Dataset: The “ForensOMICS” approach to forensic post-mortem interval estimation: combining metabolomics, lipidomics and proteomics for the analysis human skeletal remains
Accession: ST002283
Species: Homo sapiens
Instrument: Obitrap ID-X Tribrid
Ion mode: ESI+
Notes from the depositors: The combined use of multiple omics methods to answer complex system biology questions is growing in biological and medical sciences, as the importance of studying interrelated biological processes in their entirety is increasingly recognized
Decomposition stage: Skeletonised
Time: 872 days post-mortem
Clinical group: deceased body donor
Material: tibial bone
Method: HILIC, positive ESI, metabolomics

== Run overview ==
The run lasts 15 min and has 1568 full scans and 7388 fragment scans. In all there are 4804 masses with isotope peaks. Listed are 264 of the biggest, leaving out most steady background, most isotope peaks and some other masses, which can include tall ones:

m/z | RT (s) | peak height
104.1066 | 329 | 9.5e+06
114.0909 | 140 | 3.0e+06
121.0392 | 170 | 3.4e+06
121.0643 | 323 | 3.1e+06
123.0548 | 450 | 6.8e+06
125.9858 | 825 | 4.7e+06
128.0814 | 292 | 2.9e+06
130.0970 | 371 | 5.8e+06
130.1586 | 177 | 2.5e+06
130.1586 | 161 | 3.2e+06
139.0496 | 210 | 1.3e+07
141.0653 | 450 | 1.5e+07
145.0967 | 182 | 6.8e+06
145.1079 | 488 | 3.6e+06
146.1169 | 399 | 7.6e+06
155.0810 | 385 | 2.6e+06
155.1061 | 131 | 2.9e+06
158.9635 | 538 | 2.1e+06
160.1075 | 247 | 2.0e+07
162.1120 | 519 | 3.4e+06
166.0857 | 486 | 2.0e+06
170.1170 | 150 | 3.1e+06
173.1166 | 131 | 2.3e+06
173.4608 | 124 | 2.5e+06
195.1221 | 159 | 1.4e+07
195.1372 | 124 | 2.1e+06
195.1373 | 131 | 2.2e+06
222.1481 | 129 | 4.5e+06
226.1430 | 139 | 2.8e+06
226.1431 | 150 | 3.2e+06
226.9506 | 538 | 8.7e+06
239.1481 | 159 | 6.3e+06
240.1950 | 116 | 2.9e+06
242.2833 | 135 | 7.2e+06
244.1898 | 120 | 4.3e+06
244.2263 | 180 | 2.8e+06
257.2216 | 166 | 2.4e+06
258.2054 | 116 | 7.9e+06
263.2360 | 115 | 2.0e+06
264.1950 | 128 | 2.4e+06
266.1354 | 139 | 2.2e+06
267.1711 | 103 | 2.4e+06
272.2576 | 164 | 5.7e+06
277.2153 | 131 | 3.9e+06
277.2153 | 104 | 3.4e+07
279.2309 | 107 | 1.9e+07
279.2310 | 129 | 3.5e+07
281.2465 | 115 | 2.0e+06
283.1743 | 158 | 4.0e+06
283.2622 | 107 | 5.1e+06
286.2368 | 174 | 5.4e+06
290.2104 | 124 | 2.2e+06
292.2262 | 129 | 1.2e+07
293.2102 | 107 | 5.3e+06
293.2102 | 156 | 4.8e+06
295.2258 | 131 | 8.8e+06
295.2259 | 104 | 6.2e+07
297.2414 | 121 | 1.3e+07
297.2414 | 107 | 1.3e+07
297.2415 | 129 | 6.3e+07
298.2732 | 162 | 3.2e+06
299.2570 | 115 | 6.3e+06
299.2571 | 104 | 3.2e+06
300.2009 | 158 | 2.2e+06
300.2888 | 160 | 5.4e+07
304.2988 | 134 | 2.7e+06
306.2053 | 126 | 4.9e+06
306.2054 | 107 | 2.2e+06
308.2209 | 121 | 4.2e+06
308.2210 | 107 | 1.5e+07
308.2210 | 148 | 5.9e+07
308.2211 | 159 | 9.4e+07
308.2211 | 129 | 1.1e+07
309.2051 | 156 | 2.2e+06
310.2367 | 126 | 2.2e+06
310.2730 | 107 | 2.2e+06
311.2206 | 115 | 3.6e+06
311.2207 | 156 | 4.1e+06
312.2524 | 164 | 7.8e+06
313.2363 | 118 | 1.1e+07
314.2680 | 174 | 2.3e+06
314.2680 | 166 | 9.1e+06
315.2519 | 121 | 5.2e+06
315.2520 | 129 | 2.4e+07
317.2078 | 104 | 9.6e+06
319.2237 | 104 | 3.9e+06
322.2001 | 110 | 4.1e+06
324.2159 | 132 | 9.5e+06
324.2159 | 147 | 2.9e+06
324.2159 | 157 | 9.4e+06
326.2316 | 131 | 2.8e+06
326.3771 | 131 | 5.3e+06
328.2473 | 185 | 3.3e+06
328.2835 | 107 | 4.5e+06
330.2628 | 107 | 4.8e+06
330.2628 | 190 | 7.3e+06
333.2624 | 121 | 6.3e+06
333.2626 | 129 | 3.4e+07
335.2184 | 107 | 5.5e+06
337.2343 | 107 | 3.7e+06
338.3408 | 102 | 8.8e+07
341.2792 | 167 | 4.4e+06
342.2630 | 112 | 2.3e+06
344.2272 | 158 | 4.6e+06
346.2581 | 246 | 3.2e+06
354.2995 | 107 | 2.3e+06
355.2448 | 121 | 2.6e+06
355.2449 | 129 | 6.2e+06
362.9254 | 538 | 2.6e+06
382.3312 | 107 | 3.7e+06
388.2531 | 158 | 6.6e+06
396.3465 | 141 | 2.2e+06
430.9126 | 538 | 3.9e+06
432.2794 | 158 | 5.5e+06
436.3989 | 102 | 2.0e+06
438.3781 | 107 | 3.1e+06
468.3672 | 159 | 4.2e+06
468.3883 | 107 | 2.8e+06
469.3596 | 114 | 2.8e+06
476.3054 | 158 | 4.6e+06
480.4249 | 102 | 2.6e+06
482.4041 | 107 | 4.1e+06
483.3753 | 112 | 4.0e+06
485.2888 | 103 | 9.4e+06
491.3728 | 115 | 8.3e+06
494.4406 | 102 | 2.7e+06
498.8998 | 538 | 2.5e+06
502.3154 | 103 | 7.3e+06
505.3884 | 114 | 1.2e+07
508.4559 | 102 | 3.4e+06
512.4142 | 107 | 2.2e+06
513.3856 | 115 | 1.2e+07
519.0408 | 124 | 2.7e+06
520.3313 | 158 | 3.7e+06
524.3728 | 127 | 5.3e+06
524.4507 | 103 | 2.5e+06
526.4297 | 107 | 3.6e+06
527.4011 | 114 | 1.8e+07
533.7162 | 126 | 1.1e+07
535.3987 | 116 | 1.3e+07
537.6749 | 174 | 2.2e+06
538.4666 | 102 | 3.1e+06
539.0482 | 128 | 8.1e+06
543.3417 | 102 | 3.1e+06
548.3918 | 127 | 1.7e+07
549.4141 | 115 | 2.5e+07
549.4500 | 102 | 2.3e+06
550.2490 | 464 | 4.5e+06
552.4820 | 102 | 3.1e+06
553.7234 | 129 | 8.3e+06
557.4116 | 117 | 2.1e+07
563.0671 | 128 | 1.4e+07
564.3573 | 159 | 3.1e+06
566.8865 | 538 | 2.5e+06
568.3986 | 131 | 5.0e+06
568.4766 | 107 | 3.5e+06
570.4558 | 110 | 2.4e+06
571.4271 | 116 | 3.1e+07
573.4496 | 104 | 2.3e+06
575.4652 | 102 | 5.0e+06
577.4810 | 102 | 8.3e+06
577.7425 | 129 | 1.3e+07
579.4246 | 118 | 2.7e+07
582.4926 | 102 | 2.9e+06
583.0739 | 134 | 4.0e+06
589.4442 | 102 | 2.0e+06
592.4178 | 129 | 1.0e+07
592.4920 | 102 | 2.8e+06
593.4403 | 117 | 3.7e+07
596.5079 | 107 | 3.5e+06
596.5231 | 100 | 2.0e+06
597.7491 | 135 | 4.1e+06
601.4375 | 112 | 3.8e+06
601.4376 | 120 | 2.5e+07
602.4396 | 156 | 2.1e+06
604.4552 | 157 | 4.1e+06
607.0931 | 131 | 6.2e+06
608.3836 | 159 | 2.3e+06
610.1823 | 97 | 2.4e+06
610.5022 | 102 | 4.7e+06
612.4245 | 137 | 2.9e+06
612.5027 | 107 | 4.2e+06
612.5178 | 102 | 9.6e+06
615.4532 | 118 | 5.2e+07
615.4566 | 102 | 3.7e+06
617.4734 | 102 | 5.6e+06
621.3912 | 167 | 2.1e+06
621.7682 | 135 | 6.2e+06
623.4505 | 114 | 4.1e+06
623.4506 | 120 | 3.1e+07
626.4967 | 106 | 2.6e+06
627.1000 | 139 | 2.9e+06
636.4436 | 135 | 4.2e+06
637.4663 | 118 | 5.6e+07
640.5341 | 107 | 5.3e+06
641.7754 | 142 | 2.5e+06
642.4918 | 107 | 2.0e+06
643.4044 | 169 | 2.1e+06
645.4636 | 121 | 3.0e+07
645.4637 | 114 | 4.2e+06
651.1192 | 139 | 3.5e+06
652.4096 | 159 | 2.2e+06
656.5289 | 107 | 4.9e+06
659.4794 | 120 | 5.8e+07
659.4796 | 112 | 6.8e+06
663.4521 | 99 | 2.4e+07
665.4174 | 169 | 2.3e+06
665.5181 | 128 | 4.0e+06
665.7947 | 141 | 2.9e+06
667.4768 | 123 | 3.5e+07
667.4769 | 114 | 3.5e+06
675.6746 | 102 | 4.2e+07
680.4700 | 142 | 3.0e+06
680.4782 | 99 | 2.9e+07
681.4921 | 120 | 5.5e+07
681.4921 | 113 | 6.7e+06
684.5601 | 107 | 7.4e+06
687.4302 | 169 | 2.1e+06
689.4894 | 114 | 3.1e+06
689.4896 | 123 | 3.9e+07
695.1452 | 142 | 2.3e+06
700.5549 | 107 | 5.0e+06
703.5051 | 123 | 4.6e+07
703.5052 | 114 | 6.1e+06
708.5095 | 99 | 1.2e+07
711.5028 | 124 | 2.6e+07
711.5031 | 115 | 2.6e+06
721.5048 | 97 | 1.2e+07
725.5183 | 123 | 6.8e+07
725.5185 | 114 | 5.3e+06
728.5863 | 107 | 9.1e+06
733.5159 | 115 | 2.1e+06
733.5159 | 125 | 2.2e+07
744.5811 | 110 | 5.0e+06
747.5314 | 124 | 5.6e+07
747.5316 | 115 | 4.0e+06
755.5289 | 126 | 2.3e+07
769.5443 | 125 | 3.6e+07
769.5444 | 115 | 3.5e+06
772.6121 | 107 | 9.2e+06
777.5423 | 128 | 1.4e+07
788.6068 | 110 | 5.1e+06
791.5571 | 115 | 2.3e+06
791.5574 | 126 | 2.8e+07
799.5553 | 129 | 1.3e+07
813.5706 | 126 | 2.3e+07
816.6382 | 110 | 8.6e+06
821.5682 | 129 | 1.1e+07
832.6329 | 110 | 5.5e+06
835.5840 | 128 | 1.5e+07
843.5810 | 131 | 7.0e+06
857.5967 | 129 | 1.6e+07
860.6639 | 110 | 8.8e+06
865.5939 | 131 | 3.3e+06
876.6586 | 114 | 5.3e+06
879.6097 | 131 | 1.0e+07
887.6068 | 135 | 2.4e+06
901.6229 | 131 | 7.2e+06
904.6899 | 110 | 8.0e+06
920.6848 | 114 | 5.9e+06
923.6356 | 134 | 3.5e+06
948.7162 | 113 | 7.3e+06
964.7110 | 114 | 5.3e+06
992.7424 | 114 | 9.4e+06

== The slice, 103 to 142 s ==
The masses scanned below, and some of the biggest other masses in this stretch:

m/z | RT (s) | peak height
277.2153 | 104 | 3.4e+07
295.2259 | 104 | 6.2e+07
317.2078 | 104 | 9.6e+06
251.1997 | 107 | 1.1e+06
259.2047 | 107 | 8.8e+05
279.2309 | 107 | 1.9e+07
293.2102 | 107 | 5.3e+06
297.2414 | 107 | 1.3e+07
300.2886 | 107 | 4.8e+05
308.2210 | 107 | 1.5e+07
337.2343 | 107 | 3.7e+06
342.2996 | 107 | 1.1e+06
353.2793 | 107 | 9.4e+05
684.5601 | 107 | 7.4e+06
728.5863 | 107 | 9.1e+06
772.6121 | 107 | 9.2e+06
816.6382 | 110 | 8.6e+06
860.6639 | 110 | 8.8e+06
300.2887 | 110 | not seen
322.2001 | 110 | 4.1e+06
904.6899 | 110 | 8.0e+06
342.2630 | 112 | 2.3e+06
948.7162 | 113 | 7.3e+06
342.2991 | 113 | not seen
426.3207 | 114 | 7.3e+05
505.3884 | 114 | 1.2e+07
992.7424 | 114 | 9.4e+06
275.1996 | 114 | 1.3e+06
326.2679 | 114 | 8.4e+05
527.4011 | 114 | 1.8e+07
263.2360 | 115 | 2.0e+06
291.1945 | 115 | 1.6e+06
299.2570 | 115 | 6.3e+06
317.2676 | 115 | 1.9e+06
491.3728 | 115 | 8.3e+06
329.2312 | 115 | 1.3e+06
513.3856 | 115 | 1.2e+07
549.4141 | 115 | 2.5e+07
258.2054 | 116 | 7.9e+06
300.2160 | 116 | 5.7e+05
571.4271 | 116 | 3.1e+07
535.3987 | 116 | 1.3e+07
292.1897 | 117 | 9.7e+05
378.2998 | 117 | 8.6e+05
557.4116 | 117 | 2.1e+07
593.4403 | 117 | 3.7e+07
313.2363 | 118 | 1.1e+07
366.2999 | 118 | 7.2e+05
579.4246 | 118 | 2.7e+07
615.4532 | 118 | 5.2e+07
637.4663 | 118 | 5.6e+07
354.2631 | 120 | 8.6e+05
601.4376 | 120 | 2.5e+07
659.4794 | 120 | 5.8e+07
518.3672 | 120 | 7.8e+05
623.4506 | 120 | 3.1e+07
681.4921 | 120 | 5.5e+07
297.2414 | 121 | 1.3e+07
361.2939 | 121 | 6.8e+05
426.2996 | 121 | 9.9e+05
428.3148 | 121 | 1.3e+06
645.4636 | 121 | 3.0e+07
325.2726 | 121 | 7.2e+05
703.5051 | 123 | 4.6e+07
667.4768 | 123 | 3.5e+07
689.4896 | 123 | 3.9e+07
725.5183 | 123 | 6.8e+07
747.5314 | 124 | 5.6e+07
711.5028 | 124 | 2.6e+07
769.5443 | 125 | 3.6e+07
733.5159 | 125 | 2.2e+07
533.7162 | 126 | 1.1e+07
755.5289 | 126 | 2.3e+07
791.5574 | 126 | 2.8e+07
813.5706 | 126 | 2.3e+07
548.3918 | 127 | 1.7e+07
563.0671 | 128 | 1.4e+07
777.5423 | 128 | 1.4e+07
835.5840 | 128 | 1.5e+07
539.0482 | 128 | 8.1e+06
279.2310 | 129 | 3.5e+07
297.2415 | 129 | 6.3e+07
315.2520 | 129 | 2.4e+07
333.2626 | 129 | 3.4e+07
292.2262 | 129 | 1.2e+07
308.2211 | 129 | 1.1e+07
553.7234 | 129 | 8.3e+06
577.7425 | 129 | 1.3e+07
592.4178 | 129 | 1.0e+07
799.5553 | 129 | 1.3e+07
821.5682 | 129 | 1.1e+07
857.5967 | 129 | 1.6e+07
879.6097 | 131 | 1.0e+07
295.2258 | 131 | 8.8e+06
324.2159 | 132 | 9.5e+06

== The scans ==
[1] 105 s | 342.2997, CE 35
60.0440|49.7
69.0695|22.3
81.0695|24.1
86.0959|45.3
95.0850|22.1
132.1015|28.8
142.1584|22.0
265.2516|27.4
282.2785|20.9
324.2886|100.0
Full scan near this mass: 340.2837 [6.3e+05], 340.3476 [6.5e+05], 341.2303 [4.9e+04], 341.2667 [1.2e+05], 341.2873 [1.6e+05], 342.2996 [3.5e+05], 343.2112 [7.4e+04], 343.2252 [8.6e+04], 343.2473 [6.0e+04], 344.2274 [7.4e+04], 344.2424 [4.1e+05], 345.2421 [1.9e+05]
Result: Likely formula C20H39NO3 ([M+H]+, ion C20H40NO3+). Estimated probability 0.95.
Peak assignments:
  324.2886: C20H38NO2+ (loss of H2O)
  282.2785: C18H36NO+ (loss of C2H4O2)
  265.2516: C18H33O+ (loss of C2H7NO2)
  142.1584: C9H20N+
  132.1015: C6H14NO2+
  95.0850: C7H11+
  86.0959: C5H12N+
  81.0695: C6H9+
  69.0695: C5H9+
  60.0440: C2H6NO+

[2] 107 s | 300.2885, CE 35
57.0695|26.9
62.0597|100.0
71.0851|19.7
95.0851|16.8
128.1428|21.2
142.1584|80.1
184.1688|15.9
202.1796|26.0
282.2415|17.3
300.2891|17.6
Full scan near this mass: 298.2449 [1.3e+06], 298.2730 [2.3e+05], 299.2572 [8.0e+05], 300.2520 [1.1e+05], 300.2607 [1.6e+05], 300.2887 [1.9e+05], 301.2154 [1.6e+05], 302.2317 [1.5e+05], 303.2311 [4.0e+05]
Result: Likely formula C18H37NO2 ([M+H]+, ion C18H38NO2+). Estimated probability 0.99.
Possible structures for C18H37NO2 [M+H]+ (probability):
  0.14 Palmitoylethanolamide, CCCCCCCCCCCCCCCC(=O)NCCO
  0.86 not listed
Peak assignments:
  300.2891: C18H38NO2+ (precursor)
  202.1796: C11H24NO2+ (loss of C7H14)
  184.1688: C11H22NO+
  142.1584: C9H20N+
  128.1428: C8H18N+
  95.0851: C7H11+
  71.0851: C5H11+
  62.0597: C2H8NO+
  57.0695: C4H9+

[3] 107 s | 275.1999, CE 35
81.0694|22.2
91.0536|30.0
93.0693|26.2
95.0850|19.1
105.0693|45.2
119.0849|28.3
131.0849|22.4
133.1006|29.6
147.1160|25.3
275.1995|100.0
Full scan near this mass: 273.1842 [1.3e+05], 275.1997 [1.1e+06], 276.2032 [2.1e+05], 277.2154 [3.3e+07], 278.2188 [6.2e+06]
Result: Composition C18H27O2+; not identified further. Estimated probability 1.00. Class: Fatty Acyls.
Peak assignments:
  275.1995: C18H27O2+ (precursor)
  147.1160: C11H15+
  133.1006: C10H13+
  131.0849: C10H11+
  119.0849: C9H11+
  105.0693: C8H9+
  95.0850: C7H11+
  93.0693: C7H9+
  91.0536: C7H7+
  81.0694: C6H9+

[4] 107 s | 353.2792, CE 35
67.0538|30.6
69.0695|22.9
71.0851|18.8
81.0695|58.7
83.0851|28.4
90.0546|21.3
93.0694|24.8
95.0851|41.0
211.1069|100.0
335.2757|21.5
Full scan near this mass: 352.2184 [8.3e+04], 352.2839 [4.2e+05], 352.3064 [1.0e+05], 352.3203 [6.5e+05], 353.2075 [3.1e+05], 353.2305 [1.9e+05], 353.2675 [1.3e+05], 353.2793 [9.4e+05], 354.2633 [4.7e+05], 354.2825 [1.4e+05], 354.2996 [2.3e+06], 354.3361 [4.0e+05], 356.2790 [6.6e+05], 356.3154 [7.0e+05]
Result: Composition C20H37N2O3+; not identified further. This ion alone may not settle the call. Estimated probability 0.92.
Peak assignments:
  211.1069: C10H15N2O3+
  95.0851: C7H11+
  93.0694: C7H9+
  90.0546: C3H8NO2+
  83.0851: C6H11+
  81.0695: C6H9+
  71.0851: C5H11+
  69.0695: C5H9+
  67.0538: C5H7+

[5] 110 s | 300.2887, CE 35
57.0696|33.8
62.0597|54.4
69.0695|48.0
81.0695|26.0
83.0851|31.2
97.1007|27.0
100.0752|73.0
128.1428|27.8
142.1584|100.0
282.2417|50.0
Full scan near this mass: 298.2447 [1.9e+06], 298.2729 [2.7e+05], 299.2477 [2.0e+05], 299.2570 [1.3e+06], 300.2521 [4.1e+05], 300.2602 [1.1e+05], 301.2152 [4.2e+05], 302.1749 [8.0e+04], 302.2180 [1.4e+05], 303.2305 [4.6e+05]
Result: Lipid: NAE 16:0 (C18H37NO2, [M+H]+).
Peak assignments:
  142.1584: C9H20N+
  128.1428: C8H18N+
  100.0752: C5H10NO+
  97.1007: C7H13+
  83.0851: C6H11+
  81.0695: C6H9+
  69.0695: C5H9+
  62.0597: C2H8NO+
  57.0696: C4H9+

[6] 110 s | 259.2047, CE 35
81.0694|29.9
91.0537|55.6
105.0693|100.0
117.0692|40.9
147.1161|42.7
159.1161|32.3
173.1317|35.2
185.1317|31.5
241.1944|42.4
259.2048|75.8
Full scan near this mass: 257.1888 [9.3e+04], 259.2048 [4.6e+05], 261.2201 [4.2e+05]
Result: Composition C18H27O+; not identified further. Estimated probability 1.00. Class: Fatty Acyls.
Peak assignments:
  259.2048: C18H27O+ (precursor)
  241.1944: C18H25+ (loss of H2O)
  185.1317: C14H17+ (loss of C4H10O)
  173.1317: C13H17+ (loss of C5H10O)
  159.1161: C12H15+
  147.1161: C11H15+
  117.0692: C9H9+
  105.0693: C8H9+
  91.0537: C7H7+
  81.0694: C6H9+

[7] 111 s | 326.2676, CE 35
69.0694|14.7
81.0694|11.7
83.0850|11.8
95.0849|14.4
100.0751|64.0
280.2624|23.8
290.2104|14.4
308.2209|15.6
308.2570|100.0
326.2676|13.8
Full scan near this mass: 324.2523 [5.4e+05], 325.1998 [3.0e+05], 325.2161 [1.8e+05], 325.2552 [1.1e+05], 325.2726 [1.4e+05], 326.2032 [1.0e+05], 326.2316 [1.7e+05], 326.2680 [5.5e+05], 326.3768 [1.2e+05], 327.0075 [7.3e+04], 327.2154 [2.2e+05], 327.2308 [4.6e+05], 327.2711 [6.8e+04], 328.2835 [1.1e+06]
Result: Composition C19H36NO3+; not identified further. Estimated probability 0.99.
Peak assignments:
  326.2676: C19H36NO3+ (precursor)
  308.2570: C19H34NO2+ (loss of H2O)
  280.2624: C18H34NO+ (loss of CH2O2)
  100.0751: C5H10NO+
  95.0849: C7H11+
  83.0850: C6H11+
  81.0694: C6H9+
  69.0694: C5H9+

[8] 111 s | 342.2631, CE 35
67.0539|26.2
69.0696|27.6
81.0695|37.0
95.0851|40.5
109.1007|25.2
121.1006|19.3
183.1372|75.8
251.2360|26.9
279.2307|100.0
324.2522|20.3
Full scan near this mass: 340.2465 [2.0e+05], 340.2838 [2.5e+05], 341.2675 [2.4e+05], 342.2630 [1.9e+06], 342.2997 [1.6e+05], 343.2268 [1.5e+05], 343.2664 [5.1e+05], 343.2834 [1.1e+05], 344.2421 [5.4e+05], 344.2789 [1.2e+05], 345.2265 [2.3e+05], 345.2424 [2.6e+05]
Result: Composition C19H36NO4+; not identified further. Estimated probability 0.99.
Peak assignments:
  324.2522: C19H34NO3+ (loss of H2O)
  279.2307: C18H31O2+ (loss of CH5NO2)
  251.2360: C17H31O+ (loss of C2H5NO3)
  183.1372: C11H19O2+
  121.1006: C9H13+
  109.1007: C8H13+
  95.0851: C7H11+
  81.0695: C6H9+
  69.0696: C5H9+
  67.0539: C5H7+

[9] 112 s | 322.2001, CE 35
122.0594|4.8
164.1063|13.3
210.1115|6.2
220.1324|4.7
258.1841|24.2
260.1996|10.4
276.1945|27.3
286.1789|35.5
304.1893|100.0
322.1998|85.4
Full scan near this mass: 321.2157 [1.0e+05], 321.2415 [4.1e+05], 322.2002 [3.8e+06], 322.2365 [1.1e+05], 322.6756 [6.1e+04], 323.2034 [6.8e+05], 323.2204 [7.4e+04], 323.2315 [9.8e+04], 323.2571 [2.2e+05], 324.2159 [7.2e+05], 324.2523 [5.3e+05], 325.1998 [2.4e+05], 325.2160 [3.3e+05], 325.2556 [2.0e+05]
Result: Likely formula C18H27NO4 ([M+H]+, ion C18H28NO4+). Estimated probability 0.97.
Peak assignments:
  322.1998: C18H28NO4+ (precursor)
  304.1893: C18H26NO3+ (loss of H2O)
  286.1789: C18H24NO2+ (loss of 2 H2O)
  276.1945: C17H26NO2+ (loss of CH2O2)
  260.1996: C17H26NO+ (loss of CH2O3)
  258.1841: C17H24NO+ (loss of CH2O2 + H2O)
  220.1324: C13H18NO2+
  210.1115: C11H16NO3+
  164.1063: C10H14NO+
  122.0594: C7H8NO+

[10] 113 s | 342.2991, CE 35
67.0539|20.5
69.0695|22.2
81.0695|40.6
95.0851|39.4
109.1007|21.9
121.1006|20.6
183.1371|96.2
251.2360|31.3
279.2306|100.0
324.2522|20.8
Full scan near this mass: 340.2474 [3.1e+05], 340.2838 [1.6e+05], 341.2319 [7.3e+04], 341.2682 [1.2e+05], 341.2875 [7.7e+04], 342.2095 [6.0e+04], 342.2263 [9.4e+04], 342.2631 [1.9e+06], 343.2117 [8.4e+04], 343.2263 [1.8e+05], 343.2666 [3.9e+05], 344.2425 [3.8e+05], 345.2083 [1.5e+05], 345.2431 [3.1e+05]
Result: Composition C20H40NO3+; not identified further. Estimated probability 0.93.
Peak assignments:
  279.2306: C18H31O2+
  251.2360: C17H31O+ (loss of C3H9NO2)
  183.1371: C11H19O2+
  121.1006: C9H13+
  109.1007: C8H13+
  95.0851: C7H11+
  81.0695: C6H9+
  69.0695: C5H9+
  67.0539: C5H7+

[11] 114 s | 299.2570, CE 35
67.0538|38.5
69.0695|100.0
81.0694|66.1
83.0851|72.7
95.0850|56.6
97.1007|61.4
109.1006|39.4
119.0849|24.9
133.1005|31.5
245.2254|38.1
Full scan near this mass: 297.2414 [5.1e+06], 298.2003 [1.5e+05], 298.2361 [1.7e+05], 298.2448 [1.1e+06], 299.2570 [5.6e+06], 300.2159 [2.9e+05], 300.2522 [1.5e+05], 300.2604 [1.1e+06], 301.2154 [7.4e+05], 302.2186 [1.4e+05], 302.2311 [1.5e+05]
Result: Composition C18H35O3+; not identified further. Estimated probability 1.00.
Peak assignments:
  245.2254: C18H29+ (loss of 3 H2O)
  133.1005: C10H13+
  119.0849: C9H11+
  109.1006: C8H13+
  97.1007: C7H13+
  95.0850: C7H11+
  83.0851: C6H11+
  81.0694: C6H9+
  69.0695: C5H9+
  67.0538: C5H7+

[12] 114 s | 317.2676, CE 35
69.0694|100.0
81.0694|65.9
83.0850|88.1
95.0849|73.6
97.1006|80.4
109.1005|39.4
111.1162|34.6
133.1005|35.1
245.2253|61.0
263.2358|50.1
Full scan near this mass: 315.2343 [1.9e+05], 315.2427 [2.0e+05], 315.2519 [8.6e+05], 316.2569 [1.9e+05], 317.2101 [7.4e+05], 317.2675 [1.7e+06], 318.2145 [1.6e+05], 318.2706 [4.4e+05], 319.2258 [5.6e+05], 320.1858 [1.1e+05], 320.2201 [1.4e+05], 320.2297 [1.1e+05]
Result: Likely formula C18H36O4 ([M+H]+, ion C18H37O4+). Estimated probability 0.98.
Peak assignments:
  263.2358: C18H31O+ (loss of 3 H2O)
  245.2253: C18H29+
  133.1005: C10H13+
  111.1162: C8H15+
  109.1005: C8H13+
  97.1006: C7H13+
  95.0849: C7H11+
  83.0850: C6H11+
  81.0694: C6H9+
  69.0694: C5H9+

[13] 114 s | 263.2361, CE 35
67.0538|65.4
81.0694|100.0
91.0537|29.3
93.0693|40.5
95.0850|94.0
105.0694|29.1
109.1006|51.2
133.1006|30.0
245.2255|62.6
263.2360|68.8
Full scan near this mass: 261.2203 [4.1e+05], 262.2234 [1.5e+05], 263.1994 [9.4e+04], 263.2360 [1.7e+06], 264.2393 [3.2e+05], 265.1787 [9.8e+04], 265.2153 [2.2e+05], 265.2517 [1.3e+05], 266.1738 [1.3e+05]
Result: Composition C18H31O+; not identified further. Estimated probability 1.00. Class: Fatty Acyls.
Peak assignments:
  263.2360: C18H31O+ (precursor)
  245.2255: C18H29+ (loss of H2O)
  133.1006: C10H13+
  109.1006: C8H13+
  105.0694: C8H9+
  95.0850: C7H11+
  93.0693: C7H9+
  91.0537: C7H7+
  81.0694: C6H9+
  67.0538: C5H7+

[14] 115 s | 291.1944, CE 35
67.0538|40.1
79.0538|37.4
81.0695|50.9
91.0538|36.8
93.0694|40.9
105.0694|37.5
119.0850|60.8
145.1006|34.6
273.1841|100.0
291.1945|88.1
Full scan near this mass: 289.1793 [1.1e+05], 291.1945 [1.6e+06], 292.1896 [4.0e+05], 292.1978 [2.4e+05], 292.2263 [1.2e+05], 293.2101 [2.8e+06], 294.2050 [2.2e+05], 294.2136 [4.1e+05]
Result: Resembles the [M+H-H2O]+ spectrum of Prostaglandin A1 (CCCCCC(O)C=CC1C=CC(=O)C1CCCCCCC(=O)O, m/z 319.2268); the precursor differs by -C2H4. That gives C18H27O3+. The link is tentative.
Peak assignments:
  291.1945: C18H27O3+ (precursor)
  273.1841: C18H25O2+ (loss of H2O)
  145.1006: C11H13+
  119.0850: C9H11+
  105.0694: C8H9+
  93.0694: C7H9+
  91.0538: C7H7+
  81.0695: C6H9+
  79.0538: C6H7+
  67.0538: C5H7+

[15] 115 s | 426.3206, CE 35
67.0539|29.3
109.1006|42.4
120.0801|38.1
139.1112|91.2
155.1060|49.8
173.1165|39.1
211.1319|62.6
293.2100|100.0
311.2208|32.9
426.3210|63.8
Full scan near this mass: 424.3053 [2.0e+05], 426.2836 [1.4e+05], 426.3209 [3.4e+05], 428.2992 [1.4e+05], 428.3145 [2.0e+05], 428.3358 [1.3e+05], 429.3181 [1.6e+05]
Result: Level 4: C24H44NO5+.
Peak assignments:
  426.3210: C24H44NO5+ (precursor)
  311.2208: C18H31O4+
  293.2100: C18H29O3+
  211.1319: C12H19O3+
  173.1165: C9H17O3+
  155.1060: C9H15O2+
  139.1112: C9H15O+
  120.0801: C8H10N+
  109.1006: C8H13+
  67.0539: C5H7+

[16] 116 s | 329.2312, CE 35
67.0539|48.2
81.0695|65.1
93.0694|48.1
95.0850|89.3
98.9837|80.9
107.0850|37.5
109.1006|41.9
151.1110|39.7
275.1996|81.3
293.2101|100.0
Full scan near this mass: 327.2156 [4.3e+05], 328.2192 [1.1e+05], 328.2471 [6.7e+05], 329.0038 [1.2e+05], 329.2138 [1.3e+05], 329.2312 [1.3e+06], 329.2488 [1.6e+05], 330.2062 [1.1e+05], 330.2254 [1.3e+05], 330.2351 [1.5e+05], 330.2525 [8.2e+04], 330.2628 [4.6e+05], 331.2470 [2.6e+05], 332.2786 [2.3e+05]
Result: Composition C18H33O5+; not identified further. Estimated probability 1.00.
Peak assignments:
  293.2101: C18H29O3+ (loss of 2 H2O)
  275.1996: C18H27O2+ (loss of 3 H2O)
  151.1110: C10H15O+
  109.1006: C8H13+
  107.0850: C8H11+
  95.0850: C7H11+
  93.0694: C7H9+
  81.0695: C6H9+
  67.0539: C5H7+

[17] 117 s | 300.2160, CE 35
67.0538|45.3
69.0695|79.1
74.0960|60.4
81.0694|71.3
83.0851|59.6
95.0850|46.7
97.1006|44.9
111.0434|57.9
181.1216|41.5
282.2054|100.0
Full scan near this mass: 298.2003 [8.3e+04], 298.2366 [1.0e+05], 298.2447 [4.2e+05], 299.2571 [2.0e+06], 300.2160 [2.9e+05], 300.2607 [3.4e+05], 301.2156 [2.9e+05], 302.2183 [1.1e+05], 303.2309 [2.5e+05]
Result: Composition C16H30NO4+; not identified further. Estimated probability 1.00.
Peak assignments:
  282.2054: C16H28NO3+ (loss of H2O)
  181.1216: C11H17O2+
  111.0434: C6H7O2+
  97.1006: C7H13+
  95.0850: C7H11+
  83.0851: C6H11+
  81.0694: C6H9+
  74.0960: C4H12N+
  69.0695: C5H9+
  67.0538: C5H7+

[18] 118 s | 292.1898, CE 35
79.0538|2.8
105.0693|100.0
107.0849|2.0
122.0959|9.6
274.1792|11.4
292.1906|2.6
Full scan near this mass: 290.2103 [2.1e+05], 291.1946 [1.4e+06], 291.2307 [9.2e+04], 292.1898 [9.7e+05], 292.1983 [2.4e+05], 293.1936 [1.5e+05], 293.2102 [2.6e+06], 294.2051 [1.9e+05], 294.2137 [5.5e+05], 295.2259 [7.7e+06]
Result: Likely formula C17H25NO3 ([M+H]+, ion C17H26NO3+). Estimated probability 0.93.
Possible structures for C17H25NO3 [M+H]+ (probability):
  0.21 9-oxo-9-(2-phenylethylamino)nonanoic acid, O=C(O)CCCCCCCC(=O)NCCc1ccccc1 (in silico)
  0.05 9-hydroxy-8-oxo-N-(2-phenylethyl)nonanamide, O=C(CO)CCCCCCC(=O)NCCc1ccccc1
  0.74 not listed
Peak assignments:
  292.1906: C17H26NO3+ (precursor)
  274.1792: C17H24NO2+ (loss of H2O)
  122.0959: C8H12N+
  105.0693: C8H9+

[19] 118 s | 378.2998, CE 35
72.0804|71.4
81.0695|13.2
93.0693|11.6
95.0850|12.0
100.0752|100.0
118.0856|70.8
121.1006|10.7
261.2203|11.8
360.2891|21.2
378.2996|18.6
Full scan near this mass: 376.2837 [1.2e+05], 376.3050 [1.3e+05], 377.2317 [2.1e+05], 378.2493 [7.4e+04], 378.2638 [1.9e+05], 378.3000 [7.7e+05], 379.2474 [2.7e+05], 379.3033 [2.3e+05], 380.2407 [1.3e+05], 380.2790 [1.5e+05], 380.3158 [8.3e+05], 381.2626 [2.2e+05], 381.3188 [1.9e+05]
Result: Formula C23H39NO3 ([M+H]+), rings plus double bonds: 5. No structure assigned.
Peak assignments:
  378.2996: C23H40NO3+ (precursor)
  360.2891: C23H38NO2+ (loss of H2O)
  261.2203: C18H29O+
  121.1006: C9H13+
  118.0856: C5H12NO2+
  100.0752: C5H10NO+
  95.0850: C7H11+
  93.0693: C7H9+
  81.0695: C6H9+
  72.0804: C4H10N+

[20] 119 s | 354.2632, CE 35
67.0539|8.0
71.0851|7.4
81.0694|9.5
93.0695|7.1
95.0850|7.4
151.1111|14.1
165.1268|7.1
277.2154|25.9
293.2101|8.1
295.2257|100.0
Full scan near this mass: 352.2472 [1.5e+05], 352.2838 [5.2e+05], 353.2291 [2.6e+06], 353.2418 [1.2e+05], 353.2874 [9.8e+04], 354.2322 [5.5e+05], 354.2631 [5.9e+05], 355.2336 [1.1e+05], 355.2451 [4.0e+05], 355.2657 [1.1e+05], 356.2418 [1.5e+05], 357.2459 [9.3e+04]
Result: Composition C20H36NO4+; not identified further. Estimated probability 0.99.
Peak assignments:
  295.2257: C18H31O3+ (loss of C2H5NO)
  293.2101: C18H29O3+ (loss of C2H7NO)
  277.2154: C18H29O2+ (loss of C2H7NO2)
  165.1268: C11H17O+
  151.1111: C10H15O+
  95.0850: C7H11+
  93.0695: C7H9+
  81.0694: C6H9+
  71.0851: C5H11+
  67.0539: C5H7+

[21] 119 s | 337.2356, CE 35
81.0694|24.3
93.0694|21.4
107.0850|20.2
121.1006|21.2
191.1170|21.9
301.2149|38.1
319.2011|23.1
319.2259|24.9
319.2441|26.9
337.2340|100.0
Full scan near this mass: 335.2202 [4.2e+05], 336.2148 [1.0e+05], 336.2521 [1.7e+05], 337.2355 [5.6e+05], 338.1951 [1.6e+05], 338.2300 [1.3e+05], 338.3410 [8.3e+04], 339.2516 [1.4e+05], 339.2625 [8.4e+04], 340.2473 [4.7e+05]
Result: Composition C20H33O4+; not identified further. Estimated probability 1.00.
Peak assignments:
  337.2340: C20H33O4+ (precursor)
  319.2259: C20H31O3+ (loss of H2O)
  301.2149: C20H29O2+ (loss of 2 H2O)
  121.1006: C9H13+
  107.0850: C8H11+
  93.0694: C7H9+
  81.0694: C6H9+

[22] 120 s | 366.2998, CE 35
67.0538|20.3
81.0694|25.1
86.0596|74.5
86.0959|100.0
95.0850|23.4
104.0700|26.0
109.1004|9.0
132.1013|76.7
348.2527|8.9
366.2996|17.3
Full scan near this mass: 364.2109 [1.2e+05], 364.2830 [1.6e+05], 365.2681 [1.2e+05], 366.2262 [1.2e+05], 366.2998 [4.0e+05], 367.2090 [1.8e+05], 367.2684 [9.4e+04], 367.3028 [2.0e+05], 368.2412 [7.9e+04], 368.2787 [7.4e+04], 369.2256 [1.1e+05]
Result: Level 3: C22H39NO3 | [M+H]+ | FA 16:2 amide of leucine or isomer. Class: N-acyl amide.
Peak assignments:
  366.2996: C22H40NO3+ (precursor)
  132.1013: C6H14NO2+
  109.1004: C8H13+
  95.0850: C7H11+
  86.0959: C5H12N+
  81.0694: C6H9+
  67.0538: C5H7+

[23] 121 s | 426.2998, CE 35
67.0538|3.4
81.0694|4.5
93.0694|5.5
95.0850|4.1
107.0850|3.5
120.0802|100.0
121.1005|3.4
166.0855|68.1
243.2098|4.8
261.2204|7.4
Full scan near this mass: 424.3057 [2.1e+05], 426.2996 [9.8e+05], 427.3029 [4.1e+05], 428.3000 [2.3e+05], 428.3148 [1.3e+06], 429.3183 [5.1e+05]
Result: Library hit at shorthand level: FA 18:3 amide of phenylalanine | C27H39NO3 | [M+H]+.
Peak assignments:
  261.2204: C18H29O+
  243.2098: C18H27+
  166.0855: C9H12NO2+
  121.1005: C9H13+
  120.0802: C8H10N+
  107.0850: C8H11+
  95.0850: C7H11+
  93.0694: C7H9+
  81.0694: C6H9+
  67.0538: C5H7+

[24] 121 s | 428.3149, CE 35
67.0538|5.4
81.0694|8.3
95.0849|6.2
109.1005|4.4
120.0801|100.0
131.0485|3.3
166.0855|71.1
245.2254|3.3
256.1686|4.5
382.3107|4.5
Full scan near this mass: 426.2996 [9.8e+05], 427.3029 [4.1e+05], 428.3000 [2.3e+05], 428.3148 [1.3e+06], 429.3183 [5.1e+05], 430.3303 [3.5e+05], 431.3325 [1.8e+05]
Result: Likely formula C27H41NO3 ([M+H]+, ion C27H42NO3+). Estimated probability 0.95. Class: Carboxylic acids and derivatives.
Peak assignments:
  256.1686: C17H22NO+
  166.0855: C9H12NO2+
  120.0801: C8H10N+
  109.1005: C8H13+
  95.0849: C7H11+
  81.0694: C6H9+
  67.0538: C5H7+

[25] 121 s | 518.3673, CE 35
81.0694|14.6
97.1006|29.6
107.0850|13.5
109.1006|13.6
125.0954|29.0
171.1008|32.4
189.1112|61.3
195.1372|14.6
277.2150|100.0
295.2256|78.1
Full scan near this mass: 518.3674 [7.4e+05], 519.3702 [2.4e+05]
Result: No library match. Tentative formulas, best first: C27H52NO8+ 0.90. If right, neutral C27H48O8, [M+NH4]+. Assuming C27H52NO8+: assigned product ions: 295.2256 C18H31O3+, 277.2150 C18H29O2+, 195.1372 C12H19O2+, 189.1112 C9H17O4+, 171.1008 C9H15O3+, 125.0954 C8H13O+, 109.1006 C8H13+, 107.0850 C8H11+, 97.1006 C7H13+, 81.0694 C6H9+.

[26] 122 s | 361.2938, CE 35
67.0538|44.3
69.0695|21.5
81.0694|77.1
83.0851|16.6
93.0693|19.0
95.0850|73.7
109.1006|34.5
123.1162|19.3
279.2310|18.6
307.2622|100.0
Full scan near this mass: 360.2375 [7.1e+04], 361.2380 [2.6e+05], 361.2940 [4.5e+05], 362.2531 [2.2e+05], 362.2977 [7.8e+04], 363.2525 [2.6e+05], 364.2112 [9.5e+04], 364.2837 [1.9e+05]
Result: Likely formula C20H40O5 ([M+H]+, ion C20H41O5+). Estimated probability 0.93. Class: Prenol lipids.
Peak assignments:
  307.2622: C20H35O2+ (loss of 3 H2O)
  279.2310: C18H31O2+
  123.1162: C9H15+
  109.1006: C8H13+
  95.0850: C7H11+
  93.0693: C7H9+
  83.0851: C6H11+
  81.0694: C6H9+
  69.0695: C5H9+
  67.0538: C5H7+

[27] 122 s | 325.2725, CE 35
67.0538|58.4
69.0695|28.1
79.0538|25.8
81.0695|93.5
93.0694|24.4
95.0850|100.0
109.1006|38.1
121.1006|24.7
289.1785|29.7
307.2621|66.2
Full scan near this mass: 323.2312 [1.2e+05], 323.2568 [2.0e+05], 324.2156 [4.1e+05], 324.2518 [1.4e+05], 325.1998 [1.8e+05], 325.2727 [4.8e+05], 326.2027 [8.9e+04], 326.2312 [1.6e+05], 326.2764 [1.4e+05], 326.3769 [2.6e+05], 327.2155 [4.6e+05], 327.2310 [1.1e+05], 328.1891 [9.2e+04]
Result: Appears at about the same time as scan 26, and together they fit one molecule, C20H40O5, as [M+H]+ there and [M+H-2H2O]+ here. So this ion is probably C20H37O3+.
Peak assignments:
  307.2621: C20H35O2+ (loss of H2O)
  121.1006: C9H13+
  109.1006: C8H13+
  95.0850: C7H11+
  93.0694: C7H9+
  81.0695: C6H9+
  79.0538: C6H7+
  69.0695: C5H9+
  67.0538: C5H7+

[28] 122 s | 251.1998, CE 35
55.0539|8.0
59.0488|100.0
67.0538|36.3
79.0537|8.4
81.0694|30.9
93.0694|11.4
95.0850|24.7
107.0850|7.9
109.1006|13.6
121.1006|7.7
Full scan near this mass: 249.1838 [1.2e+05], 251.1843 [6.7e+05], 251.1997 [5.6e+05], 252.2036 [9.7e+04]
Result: Composition C16H27O2+; not identified further. Estimated probability 1.00. Class: Fatty Acyls.
Peak assignments:
  121.1006: C9H13+
  109.1006: C8H13+
  107.0850: C8H11+
  95.0850: C7H11+
  93.0694: C7H9+
  81.0694: C6H9+
  79.0537: C6H7+
  67.0538: C5H7+
  59.0488: C3H7O+
  55.0539: C4H7+

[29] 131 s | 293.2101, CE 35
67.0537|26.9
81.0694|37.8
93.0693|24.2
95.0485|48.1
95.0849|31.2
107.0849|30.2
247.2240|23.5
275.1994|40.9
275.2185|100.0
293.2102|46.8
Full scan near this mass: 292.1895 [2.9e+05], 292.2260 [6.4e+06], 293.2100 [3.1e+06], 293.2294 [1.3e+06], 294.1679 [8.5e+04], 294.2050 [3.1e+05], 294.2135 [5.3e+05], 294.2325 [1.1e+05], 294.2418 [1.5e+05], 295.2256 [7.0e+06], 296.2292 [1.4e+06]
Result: Composition C18H29O3+; not identified further. Estimated probability 1.00.
Peak assignments:
  293.2102: C18H29O3+ (precursor)
  275.1994: C18H27O2+ (loss of H2O)
  107.0849: C8H11+
  95.0849: C7H11+
  95.0485: C6H7O+
  93.0693: C7H9+
  81.0694: C6H9+
  67.0537: C5H7+

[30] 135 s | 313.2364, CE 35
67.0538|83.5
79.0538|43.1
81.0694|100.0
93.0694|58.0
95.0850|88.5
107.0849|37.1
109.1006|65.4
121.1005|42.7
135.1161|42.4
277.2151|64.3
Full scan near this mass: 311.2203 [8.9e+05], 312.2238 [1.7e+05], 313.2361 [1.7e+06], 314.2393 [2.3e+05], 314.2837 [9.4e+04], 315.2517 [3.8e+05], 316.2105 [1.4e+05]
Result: Composition C18H33O4+; not identified further. Estimated probability 1.00.
Peak assignments:
  277.2151: C18H29O2+ (loss of 2 H2O)
  135.1161: C10H15+
  121.1005: C9H13+
  109.1006: C8H13+
  107.0849: C8H11+
  95.0850: C7H11+
  93.0694: C7H9+
  81.0694: C6H9+
  79.0538: C6H7+
  67.0538: C5H7+

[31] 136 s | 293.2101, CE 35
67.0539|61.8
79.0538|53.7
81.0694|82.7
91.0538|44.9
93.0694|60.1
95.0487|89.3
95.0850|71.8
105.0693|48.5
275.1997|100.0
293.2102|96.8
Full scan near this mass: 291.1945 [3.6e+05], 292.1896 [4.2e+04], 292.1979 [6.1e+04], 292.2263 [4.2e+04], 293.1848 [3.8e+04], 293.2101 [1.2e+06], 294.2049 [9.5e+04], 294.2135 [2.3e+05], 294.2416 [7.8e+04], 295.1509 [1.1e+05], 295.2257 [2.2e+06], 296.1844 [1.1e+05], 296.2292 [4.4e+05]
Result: Composition C18H29O3+; not identified further. Estimated probability 1.00. Class: Fatty Acyls.
Peak assignments:
  293.2102: C18H29O3+ (precursor)
  275.1997: C18H27O2+ (loss of H2O)
  105.0693: C8H9+
  95.0850: C7H11+
  95.0487: C6H7O+
  93.0694: C7H9+
  91.0538: C7H7+
  81.0694: C6H9+
  79.0538: C6H7+
  67.0539: C5H7+

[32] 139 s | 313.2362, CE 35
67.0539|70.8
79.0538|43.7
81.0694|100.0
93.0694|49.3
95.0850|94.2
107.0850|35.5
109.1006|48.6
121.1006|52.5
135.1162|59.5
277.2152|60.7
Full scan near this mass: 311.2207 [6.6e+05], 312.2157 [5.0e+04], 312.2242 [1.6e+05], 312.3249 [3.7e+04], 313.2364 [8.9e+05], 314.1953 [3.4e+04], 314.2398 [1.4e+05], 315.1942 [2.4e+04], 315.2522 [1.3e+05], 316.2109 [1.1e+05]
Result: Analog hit: FA 18:2;O | [M+H]+ | delta +15.9949 | +O. Ion C18H33O4+, neutral C18H32O4. Reads as an extra oxygen (hydroxylated or oxidized form). The link is tentative.
Peak assignments:
  277.2152: C18H29O2+ (loss of 2 H2O)
  135.1162: C10H15+
  121.1006: C9H13+
  109.1006: C8H13+
  107.0850: C8H11+
  95.0850: C7H11+
  93.0694: C7H9+
  81.0694: C6H9+
  79.0538: C6H7+
  67.0539: C5H7+

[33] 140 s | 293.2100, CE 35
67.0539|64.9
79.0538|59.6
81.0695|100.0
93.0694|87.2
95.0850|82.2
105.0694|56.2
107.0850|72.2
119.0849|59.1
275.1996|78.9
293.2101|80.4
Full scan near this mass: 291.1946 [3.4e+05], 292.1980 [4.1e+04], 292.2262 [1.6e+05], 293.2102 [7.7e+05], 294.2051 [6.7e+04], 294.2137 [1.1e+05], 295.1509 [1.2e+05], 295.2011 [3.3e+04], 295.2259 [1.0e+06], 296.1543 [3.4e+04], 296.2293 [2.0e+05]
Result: Composition C18H29O3+; not identified further. Estimated probability 1.00. Class: Fatty Acyls.
Peak assignments:
  293.2101: C18H29O3+ (precursor)
  275.1996: C18H27O2+ (loss of H2O)
  119.0849: C9H11+
  107.0850: C8H11+
  105.0694: C8H9+
  95.0850: C7H11+
  93.0694: C7H9+
  81.0695: C6H9+
  79.0538: C6H7+
  67.0539: C5H7+

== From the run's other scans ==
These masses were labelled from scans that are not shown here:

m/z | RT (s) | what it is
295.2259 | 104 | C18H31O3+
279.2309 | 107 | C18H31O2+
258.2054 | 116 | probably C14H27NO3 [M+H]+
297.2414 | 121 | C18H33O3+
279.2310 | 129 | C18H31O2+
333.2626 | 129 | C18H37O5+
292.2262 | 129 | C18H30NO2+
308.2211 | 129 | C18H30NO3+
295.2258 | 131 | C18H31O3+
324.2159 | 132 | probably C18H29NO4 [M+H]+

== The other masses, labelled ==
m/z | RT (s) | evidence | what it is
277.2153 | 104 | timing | probably [M+H-H2O]+ of the molecule that gives 295.2259 (C18H30O3)
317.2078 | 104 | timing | probably [M+Na]+ of the molecule that gives 295.2259 (C18H30O3)
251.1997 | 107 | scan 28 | C16H27O2+
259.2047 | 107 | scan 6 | C18H27O+
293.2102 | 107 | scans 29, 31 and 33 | C18H29O3+
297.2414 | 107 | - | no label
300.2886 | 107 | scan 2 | probably C18H37NO2 [M+H]+
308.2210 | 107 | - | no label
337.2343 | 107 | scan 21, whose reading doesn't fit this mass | no label
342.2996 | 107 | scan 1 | probably C20H39NO3 [M+H]+
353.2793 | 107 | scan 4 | probably C20H37N2O3+
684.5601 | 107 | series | likely a PEG-type polymer or detergent, in a series 44.026 Da apart in neutral mass
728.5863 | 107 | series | likely a PEG-type polymer or detergent, in a series 44.026 Da apart in neutral mass
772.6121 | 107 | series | likely a PEG-type polymer or detergent, in a series 44.026 Da apart in neutral mass
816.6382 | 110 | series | likely a PEG-type polymer or detergent, in a series 44.026 Da apart in neutral mass
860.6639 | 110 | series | likely a PEG-type polymer or detergent, in a series 44.026 Da apart in neutral mass
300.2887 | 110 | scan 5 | NAE 16:0, C18H37NO2 [M+H]+ (not in the survey scan, so doubtful)
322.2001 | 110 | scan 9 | probably C18H27NO4 [M+H]+
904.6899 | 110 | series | likely a PEG-type polymer or detergent, in a series 44.026 Da apart in neutral mass
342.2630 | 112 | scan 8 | C19H36NO4+
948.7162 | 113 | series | likely a PEG-type polymer or detergent, in a series 44.026 Da apart in neutral mass
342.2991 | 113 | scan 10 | C20H40NO3+ (not in the survey scan, so doubtful)
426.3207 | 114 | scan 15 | C24H44NO5+, in a PEG-type series, so probably a contaminant
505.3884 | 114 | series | likely a PEG-type polymer or detergent, in a series 44.026 Da apart in neutral mass
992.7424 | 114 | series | likely a PEG-type polymer or detergent, in a series 44.026 Da apart in neutral mass
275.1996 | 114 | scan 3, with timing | C18H27O2+, probably an in-source fragment of the molecule that gives 329.2312 (C18H33O5+)
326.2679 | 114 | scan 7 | C19H36NO3+, in a PEG-type series, so probably a contaminant
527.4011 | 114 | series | likely a PEG-type polymer or detergent, in a series 44.026 Da apart in neutral mass
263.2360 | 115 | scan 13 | C18H31O+
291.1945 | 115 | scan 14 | C18H27O3+
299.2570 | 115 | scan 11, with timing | probably [M+H-H2O]+ of the molecule that gives 317.2676 (C18H36O4)
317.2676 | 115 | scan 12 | probably C18H36O4 [M+H]+
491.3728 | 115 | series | likely a PEG-type polymer or detergent, in a series 44.026 Da apart in neutral mass
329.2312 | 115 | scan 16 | C18H33O5+
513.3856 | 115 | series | likely a PEG-type polymer or detergent, in a series 44.026 Da apart in neutral mass
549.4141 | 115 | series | likely a PEG-type polymer or detergent, in a series 44.026 Da apart in neutral mass
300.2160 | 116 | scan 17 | C16H30NO4+, in a PEG-type series, so probably a contaminant
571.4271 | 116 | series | likely a PEG-type polymer or detergent, in a series 44.026 Da apart in neutral mass
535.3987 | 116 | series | likely a PEG-type polymer or detergent, in a series 44.026 Da apart in neutral mass
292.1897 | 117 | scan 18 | probably C17H25NO3 [M+H]+
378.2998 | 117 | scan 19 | probably C23H39NO3 [M+H]+
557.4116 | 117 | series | likely a PEG-type polymer or detergent, in a series 44.026 Da apart in neutral mass
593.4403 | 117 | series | likely a PEG-type polymer or detergent, in a series 44.026 Da apart in neutral mass
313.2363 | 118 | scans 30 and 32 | probably C18H32O4 [M+H]+
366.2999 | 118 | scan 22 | tentatively FA 16:2 amide of leucine or an isomer, C22H39NO3 [M+H]+
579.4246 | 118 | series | likely a PEG-type polymer or detergent, in a series 44.026 Da apart in neutral mass
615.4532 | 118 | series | likely a PEG-type polymer or detergent, in a series 44.026 Da apart in neutral mass
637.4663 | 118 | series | likely a PEG-type polymer or detergent, in a series 44.026 Da apart in neutral mass
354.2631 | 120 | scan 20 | C20H36NO4+, in a PEG-type series, so probably a contaminant
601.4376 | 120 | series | likely a PEG-type polymer or detergent, in a series 44.026 Da apart in neutral mass
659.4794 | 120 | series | likely a PEG-type polymer or detergent, in a series 44.026 Da apart in neutral mass
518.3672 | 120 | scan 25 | no label
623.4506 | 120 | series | likely a PEG-type polymer or detergent, in a series 44.026 Da apart in neutral mass
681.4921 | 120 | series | likely a PEG-type polymer or detergent, in a series 44.026 Da apart in neutral mass
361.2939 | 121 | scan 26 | probably C20H40O5 [M+H]+
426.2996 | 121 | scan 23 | putatively FA 18:3 amide of phenylalanine, C27H39NO3 [M+H]+
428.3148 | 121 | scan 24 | probably C27H41NO3 [M+H]+
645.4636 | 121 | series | likely a PEG-type polymer or detergent, in a series 44.026 Da apart in neutral mass
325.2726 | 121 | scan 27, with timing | probably [M+H-2H2O]+ of the molecule that gives 361.2939 (C20H40O5)
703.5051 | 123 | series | likely a PEG-type polymer or detergent, in a series 44.026 Da apart in neutral mass
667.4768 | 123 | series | likely a PEG-type polymer or detergent, in a series 44.026 Da apart in neutral mass
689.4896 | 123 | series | likely a PEG-type polymer or detergent, in a series 44.026 Da apart in neutral mass
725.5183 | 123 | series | likely a PEG-type polymer or detergent, in a series 44.026 Da apart in neutral mass
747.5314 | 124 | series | likely a PEG-type polymer or detergent, in a series 44.026 Da apart in neutral mass
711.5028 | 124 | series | likely a PEG-type polymer or detergent, in a series 44.026 Da apart in neutral mass
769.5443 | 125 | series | likely a PEG-type polymer or detergent, in a series 44.026 Da apart in neutral mass
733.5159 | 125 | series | likely a PEG-type polymer or detergent, in a series 44.026 Da apart in neutral mass
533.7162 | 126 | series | likely a PEG-type polymer or detergent, in a series 44.026 Da apart in neutral mass
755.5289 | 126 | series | likely a PEG-type polymer or detergent, in a series 44.026 Da apart in neutral mass
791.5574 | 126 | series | likely a PEG-type polymer or detergent, in a series 44.026 Da apart in neutral mass
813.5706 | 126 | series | likely a PEG-type polymer or detergent, in a series 44.026 Da apart in neutral mass
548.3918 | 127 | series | likely a PEG-type polymer or detergent, in a series 44.026 Da apart in neutral mass
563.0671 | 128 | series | likely a PEG-type polymer or detergent, in a series 44.026 Da apart in neutral mass
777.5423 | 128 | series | likely a PEG-type polymer or detergent, in a series 44.026 Da apart in neutral mass
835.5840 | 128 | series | likely a PEG-type polymer or detergent, in a series 44.026 Da apart in neutral mass
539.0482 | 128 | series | likely a PEG-type polymer or detergent, in a series 44.026 Da apart in neutral mass
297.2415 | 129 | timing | probably [M+H-2H2O]+ of the molecule that gives 333.2626 (C18H36O5)
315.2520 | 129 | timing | probably [M+H-H2O]+ of the molecule that gives 333.2626 (C18H36O5)
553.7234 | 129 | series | likely a PEG-type polymer or detergent, in a series 44.026 Da apart in neutral mass
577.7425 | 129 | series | likely a PEG-type polymer or detergent, in a series 44.026 Da apart in neutral mass
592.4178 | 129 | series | likely a PEG-type polymer or detergent, in a series 44.026 Da apart in neutral mass
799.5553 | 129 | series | likely a PEG-type polymer or detergent, in a series 44.026 Da apart in neutral mass
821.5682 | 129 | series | likely a PEG-type polymer or detergent, in a series 44.026 Da apart in neutral mass
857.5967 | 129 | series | likely a PEG-type polymer or detergent, in a series 44.026 Da apart in neutral mass
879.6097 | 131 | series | likely a PEG-type polymer or detergent, in a series 44.026 Da apart in neutral mass

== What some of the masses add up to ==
- At 104 s, 3 masses probably come from one molecule, C18H30O3: 295.2259 [M+H]+, 317.2078 [M+Na]+ and 277.2153 [M+H-H2O]+.
- At 115 s, 2 masses probably come from one molecule, C18H36O4: 317.2676 [M+H]+ and 299.2570 [M+H-H2O]+.
- At 121 s, 2 masses probably come from one molecule, C20H40O5: 361.2939 [M+H]+ and 325.2726 [M+H-2H2O]+.
- At 129 s, 3 masses probably come from one molecule, C18H36O5: 333.2626 [M+H]+, 315.2520 [M+H-H2O]+ and 297.2415 [M+H-2H2O]+.